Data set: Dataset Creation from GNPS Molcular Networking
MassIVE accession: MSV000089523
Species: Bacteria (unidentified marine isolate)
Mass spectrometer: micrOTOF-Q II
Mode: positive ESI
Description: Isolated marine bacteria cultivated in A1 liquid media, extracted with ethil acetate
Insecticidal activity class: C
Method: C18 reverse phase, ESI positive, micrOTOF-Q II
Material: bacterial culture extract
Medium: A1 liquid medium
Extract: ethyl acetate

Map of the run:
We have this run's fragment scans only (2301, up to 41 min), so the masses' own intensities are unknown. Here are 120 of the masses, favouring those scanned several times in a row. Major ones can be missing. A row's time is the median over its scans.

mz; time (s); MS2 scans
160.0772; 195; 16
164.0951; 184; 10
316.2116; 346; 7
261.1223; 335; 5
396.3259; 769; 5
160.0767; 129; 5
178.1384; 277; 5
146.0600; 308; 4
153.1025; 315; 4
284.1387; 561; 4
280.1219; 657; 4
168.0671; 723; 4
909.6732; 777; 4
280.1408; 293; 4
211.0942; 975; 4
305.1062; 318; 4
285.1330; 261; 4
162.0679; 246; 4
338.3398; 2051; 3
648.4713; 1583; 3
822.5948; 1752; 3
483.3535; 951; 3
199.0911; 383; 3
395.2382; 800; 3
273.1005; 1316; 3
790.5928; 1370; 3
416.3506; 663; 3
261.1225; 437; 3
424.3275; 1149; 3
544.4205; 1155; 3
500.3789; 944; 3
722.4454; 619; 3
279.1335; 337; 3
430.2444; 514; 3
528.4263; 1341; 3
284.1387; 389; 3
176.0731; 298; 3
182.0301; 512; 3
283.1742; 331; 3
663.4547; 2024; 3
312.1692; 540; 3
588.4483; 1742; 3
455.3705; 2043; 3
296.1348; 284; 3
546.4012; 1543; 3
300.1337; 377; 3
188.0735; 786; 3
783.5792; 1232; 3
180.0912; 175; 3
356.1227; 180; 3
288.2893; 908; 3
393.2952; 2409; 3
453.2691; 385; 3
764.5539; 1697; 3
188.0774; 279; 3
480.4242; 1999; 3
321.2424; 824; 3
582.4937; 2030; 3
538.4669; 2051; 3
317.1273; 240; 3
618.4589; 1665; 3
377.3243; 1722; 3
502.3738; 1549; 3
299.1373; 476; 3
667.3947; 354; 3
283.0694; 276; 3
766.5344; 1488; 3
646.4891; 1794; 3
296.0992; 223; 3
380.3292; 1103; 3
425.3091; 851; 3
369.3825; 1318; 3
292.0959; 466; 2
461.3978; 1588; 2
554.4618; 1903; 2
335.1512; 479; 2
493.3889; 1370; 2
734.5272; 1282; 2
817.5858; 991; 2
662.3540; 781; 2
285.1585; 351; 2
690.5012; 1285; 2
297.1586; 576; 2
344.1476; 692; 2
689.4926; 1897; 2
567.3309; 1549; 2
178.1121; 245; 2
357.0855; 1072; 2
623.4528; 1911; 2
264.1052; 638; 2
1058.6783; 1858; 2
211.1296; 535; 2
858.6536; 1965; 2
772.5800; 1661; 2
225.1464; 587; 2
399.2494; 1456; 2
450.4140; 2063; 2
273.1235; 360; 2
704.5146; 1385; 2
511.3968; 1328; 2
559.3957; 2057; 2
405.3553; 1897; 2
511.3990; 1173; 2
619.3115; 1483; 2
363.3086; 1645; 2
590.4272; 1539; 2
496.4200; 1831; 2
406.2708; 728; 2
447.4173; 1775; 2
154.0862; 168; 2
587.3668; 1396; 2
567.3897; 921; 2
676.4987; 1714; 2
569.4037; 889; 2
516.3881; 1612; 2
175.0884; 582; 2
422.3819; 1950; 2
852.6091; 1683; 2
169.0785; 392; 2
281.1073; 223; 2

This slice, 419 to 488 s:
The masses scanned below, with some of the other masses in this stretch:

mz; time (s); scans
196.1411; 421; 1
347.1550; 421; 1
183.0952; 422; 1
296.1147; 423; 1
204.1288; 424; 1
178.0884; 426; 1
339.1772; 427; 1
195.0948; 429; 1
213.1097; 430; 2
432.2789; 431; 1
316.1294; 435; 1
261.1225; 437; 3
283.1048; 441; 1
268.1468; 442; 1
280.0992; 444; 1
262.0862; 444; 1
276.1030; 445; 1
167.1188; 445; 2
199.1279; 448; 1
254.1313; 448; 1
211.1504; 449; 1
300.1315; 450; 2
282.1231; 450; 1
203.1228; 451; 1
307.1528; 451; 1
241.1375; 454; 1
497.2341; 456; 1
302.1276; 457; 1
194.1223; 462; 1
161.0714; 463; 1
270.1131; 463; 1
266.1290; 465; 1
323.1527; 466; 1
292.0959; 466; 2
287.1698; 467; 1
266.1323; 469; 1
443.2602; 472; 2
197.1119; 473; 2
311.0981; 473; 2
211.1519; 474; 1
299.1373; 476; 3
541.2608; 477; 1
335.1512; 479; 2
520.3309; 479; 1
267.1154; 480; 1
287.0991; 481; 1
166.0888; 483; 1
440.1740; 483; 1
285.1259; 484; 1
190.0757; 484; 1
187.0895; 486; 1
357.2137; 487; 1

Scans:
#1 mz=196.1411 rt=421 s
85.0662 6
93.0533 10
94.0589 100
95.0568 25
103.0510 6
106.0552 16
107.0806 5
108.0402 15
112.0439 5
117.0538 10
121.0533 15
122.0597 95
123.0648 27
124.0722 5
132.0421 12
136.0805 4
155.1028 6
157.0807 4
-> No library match. No formula scored well.

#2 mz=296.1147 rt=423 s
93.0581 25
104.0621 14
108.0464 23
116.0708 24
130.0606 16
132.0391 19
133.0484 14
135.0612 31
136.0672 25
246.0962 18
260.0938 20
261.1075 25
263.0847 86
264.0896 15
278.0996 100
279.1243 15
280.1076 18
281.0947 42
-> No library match. No formula scored well. Neutral losses: 2 H2O to 260.0938. By mass alone: 116.0708 C5H10NO2+.

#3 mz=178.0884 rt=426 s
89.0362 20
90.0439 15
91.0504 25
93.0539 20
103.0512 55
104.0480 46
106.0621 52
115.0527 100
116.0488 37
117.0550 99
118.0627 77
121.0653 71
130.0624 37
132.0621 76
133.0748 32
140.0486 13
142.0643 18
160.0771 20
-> Likely formula C10H11NO2 ([M+H]+, ion C10H12NO2+).
Peak assignments: 142.0643 C10H8N+ (loss of 2 H2O); 121.0653 C8H9O+ (loss of C2H3NO); 118.0627 C8H8N+ (loss of C2H4O2); 116.0488 C8H6N+ (loss of C2H6O2); 115.0527 C9H7+ (loss of CH5NO2); 104.0480 C7H6N+ (loss of C3H6O2)

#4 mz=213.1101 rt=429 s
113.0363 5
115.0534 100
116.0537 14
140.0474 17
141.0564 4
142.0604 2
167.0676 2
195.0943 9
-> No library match. Ranked ion formulas (unconfirmed): C11H17O4+, score 0.16.

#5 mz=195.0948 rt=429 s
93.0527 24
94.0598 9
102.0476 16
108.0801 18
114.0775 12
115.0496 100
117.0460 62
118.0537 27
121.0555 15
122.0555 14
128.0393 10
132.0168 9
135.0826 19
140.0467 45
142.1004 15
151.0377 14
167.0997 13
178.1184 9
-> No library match. No formula scored well. Neutral losses: CO to 167.0997, C6H6 to 117.0460. By mass alone: 93.0527 C3H9O3+.

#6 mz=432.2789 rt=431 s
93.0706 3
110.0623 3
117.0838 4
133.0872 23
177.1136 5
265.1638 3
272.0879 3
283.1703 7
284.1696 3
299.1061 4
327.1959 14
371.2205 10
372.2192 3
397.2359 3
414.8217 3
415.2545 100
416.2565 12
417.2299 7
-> Ion formula probably C18H42NO10+.
Peak assignments: 415.2545 C18H39O10+ (loss of NH3); 327.1959 C14H31O8+

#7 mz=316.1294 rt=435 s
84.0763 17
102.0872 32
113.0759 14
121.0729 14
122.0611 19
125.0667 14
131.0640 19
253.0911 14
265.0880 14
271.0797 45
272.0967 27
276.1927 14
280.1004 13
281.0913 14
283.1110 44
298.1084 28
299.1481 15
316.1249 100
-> Likely formula C16H17N3O4 ([M+H]+, ion C16H18N3O4+).

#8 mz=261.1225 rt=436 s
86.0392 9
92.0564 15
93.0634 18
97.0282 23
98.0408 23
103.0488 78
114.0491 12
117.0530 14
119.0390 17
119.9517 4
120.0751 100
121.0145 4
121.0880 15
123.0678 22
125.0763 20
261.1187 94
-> Ion formula probably C14H17N2O3+. This scan alone may not settle the call.

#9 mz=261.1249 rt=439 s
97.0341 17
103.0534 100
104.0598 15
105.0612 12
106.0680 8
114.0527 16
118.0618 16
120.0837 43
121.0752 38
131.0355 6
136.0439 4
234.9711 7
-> Likely formula C14H16N2O3 ([M+H]+, ion C14H17N2O3+). This scan alone may not settle the call.
Peak assignments: 121.0752 C7H9N2+; 114.0527 C5H8NO2+; 103.0534 C8H7+

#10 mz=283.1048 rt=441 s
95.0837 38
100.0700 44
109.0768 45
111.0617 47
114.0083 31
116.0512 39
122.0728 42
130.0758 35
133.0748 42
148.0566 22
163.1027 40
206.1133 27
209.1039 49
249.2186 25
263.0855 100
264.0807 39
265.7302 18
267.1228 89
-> Comes out with scan 9, and together they fit one molecule, C14H16N2O3, as [M+H]+ there and [M+Na]+ here. Without that clue: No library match. No formula scored well. Neutral losses: C2H2O3 to 209.1039. By mass alone: 109.0768 C6H9N2+.

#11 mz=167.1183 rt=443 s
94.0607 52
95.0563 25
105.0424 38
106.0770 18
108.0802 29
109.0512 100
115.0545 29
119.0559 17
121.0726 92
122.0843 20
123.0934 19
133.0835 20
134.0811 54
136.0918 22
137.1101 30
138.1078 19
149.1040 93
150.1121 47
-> Likely formula C9H14N2O ([M+H]+, ion C9H15N2O+). Some main peaks are unassigned, so the spectrum may be mixed.

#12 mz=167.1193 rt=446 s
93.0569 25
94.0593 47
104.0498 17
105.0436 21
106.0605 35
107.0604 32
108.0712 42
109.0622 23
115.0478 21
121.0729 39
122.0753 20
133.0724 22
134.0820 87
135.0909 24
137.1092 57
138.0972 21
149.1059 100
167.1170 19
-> Ion formula probably C9H15N2O+. This scan alone may not settle the call.

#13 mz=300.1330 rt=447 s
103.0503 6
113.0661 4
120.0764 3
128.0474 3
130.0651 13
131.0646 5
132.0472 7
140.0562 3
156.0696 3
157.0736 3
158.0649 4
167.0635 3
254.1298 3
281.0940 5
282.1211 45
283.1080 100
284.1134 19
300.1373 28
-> Likely formula C16H17N3O3 ([M+H]+, ion C16H18N3O3+). This scan alone may not settle the call.
Peak assignments: 283.1080 C16H15N2O3+ (loss of NH3); 282.1211 C16H16N3O2+ (loss of H2O); 130.0651 C9H8N+; 103.0503 C3H7N2O2+
Candidates for C16H17N3O3 [M+H]+, with the chance of each: O=C1C2CC3(O)c4ccccc4NC3N2C(=O)C2CCCN12: 0.44; something else: 0.56

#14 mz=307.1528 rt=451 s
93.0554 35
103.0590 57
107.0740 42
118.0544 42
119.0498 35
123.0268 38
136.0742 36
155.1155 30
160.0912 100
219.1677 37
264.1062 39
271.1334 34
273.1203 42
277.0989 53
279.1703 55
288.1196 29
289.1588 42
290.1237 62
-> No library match. Ranked ion formulas (unconfirmed): C13H27N2O2S2+, score 0.09. Neutral losses: NH3 to 290.1237.

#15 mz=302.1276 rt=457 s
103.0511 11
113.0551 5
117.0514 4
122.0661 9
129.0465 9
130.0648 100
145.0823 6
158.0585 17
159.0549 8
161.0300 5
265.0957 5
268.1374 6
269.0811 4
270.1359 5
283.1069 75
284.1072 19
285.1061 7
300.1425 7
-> Composition C19H16N3O+; not identified further. This scan alone may not settle the call.
Peak assignments: 159.0549 C9H7N2O+; 158.0585 C10H8NO+; 130.0648 C9H8N+

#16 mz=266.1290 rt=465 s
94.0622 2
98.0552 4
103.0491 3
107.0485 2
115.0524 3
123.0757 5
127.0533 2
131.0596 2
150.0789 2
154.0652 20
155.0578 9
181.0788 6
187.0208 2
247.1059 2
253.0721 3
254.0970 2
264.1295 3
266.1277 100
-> Ion formula probably C16H16N3O+.
Peak assignments: 266.1277 C16H16N3O+ precursor; 155.0578 C10H7N2+; 154.0652 C11H8N+; 131.0596 C8H7N2+; 127.0533 C10H7+; 115.0524 C9H7+; 107.0485 C7H7O+
Candidates for C16H15N3O [M+H]+, with the chance of each: CC(C)NC(=O)c1ccc(C#Cc2ccncc2)cn1: 0.14; something else: 0.86

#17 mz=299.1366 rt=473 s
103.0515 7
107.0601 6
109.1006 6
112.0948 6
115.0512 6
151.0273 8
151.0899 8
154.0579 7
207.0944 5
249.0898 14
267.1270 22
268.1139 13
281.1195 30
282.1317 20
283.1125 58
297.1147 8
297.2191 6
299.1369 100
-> Ion formula probably C17H19N2O3+. This scan alone may not settle the call.

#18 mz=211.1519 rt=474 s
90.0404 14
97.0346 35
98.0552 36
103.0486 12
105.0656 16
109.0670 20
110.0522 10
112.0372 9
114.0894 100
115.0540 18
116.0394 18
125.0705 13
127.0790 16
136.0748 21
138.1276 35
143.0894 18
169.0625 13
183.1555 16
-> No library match. No formula scored well. Neutral losses: CO to 183.1555, C5H8 to 143.0894.

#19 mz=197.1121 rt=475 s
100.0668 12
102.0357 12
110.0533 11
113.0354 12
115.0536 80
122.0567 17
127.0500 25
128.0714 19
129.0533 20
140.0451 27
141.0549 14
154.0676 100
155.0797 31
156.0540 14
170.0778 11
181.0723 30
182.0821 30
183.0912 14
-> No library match. No formula scored well.

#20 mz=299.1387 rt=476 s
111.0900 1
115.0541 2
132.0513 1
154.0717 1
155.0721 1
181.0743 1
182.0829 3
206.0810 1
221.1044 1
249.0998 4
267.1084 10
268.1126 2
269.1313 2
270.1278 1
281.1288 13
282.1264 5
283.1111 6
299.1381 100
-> Ion formula probably C17H19N2O3+. This scan alone may not settle the call.
Peak assignments: 299.1381 C17H19N2O3+ precursor; 281.1288 C17H17N2O2+ (loss of H2O); 267.1084 C16H15N2O2+ (loss of CH4O); 249.0998 C16H13N2O+; 221.1044 C15H13N2+ (loss of C2H6O3); 206.0810 C11H12NO3+ (loss of C6H7N); 181.0743 C12H9N2+; 115.0541 C9H7+; 111.0900 C6H11N2+

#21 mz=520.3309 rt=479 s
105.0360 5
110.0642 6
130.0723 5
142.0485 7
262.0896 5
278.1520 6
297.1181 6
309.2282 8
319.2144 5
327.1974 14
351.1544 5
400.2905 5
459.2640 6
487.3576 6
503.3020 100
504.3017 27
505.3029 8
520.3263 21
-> Ion formula probably C22H50NO12+. This scan alone may not settle the call.
Peak assignments: 520.3263 C22H50NO12+ precursor; 504.3017 C21H46NO12+ (loss of CH4); 503.3020 C22H47O12+ (loss of NH3); 327.1974 C14H31O8+; 309.2282 C15H33O6+; 278.1520 C19H20NO+; 262.0896 C10H16NO7+

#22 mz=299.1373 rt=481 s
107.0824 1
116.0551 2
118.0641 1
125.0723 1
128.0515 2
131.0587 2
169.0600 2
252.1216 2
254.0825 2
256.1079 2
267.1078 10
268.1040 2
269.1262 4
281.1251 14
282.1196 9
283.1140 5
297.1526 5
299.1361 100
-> Ion formula probably C17H19N2O3+. This scan alone may not settle the call.

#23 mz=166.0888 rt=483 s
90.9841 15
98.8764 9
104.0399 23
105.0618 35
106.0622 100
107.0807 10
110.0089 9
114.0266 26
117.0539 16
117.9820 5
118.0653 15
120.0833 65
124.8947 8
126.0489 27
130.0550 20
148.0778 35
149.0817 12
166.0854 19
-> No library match. No formula scored well. Neutral losses: H2O to 148.0778, CH2O2 to 120.0833.

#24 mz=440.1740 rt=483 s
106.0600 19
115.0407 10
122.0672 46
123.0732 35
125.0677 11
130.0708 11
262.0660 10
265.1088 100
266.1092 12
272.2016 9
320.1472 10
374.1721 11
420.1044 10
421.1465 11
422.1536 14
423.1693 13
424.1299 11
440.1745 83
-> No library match. No formula scored well.

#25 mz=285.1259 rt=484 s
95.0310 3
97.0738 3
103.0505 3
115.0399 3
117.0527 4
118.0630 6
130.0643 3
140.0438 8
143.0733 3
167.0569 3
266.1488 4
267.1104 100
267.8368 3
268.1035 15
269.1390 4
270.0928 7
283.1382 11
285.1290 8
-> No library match. Ranked ion formulas (unconfirmed): C16H17N2O3+, score 0.10.

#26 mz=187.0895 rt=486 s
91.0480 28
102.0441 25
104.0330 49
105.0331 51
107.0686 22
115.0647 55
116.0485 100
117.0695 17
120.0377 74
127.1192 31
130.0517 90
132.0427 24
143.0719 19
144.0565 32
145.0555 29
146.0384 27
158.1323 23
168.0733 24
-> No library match. No formula scored well.

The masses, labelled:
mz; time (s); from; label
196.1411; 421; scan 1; no label
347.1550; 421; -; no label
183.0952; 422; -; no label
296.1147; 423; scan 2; no label
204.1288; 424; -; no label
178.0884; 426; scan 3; probably C10H11NO2 [M+H]+
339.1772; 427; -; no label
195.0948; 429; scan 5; no label
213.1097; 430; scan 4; no label
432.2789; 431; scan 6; tentatively C18H42NO10+
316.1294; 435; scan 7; probably C16H17N3O4 [M+H]+
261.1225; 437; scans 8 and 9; probably C14H16N2O3 [M+H]+
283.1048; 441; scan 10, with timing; probably [M+Na]+ of the molecule that gives 261.1225 (C14H16N2O3)
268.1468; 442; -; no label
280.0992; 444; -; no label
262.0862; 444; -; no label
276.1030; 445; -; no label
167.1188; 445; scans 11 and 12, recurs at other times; probably C9H14N2O [M+H]+ (the spectrum may be mixed) (perhaps background, or a peak's tail)
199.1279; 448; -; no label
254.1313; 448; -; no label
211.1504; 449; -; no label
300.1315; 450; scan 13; probably C16H17N3O3 [M+H]+
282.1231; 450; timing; probably [M+H-H2O]+ of the molecule that gives 300.1315 (C16H17N3O3)
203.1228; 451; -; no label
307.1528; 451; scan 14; no label
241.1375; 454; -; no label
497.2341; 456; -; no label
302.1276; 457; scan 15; probably C19H16N3O+
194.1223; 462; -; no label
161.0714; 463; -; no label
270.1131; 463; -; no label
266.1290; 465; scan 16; tentatively C16H16N3O+
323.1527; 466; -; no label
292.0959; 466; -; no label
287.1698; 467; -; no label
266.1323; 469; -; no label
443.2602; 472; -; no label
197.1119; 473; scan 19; no label
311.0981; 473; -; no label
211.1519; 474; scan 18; no label
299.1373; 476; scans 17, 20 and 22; tentatively C17H19N2O3+
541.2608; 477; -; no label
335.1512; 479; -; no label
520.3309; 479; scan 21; tentatively C22H50NO12+
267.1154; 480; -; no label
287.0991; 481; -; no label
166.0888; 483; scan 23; no label
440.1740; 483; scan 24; no label
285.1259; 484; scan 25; no label
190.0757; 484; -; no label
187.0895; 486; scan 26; no label
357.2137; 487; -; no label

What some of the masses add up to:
- At 437 s, 2 masses probably come from one molecule, C14H16N2O3: 261.1225 [M+H]+ and 283.1048 [M+Na]+.
- At 450 s, 2 masses probably come from one molecule, C16H17N3O3: 300.1315 [M+H]+ and 282.1231 [M+H-H2O]+.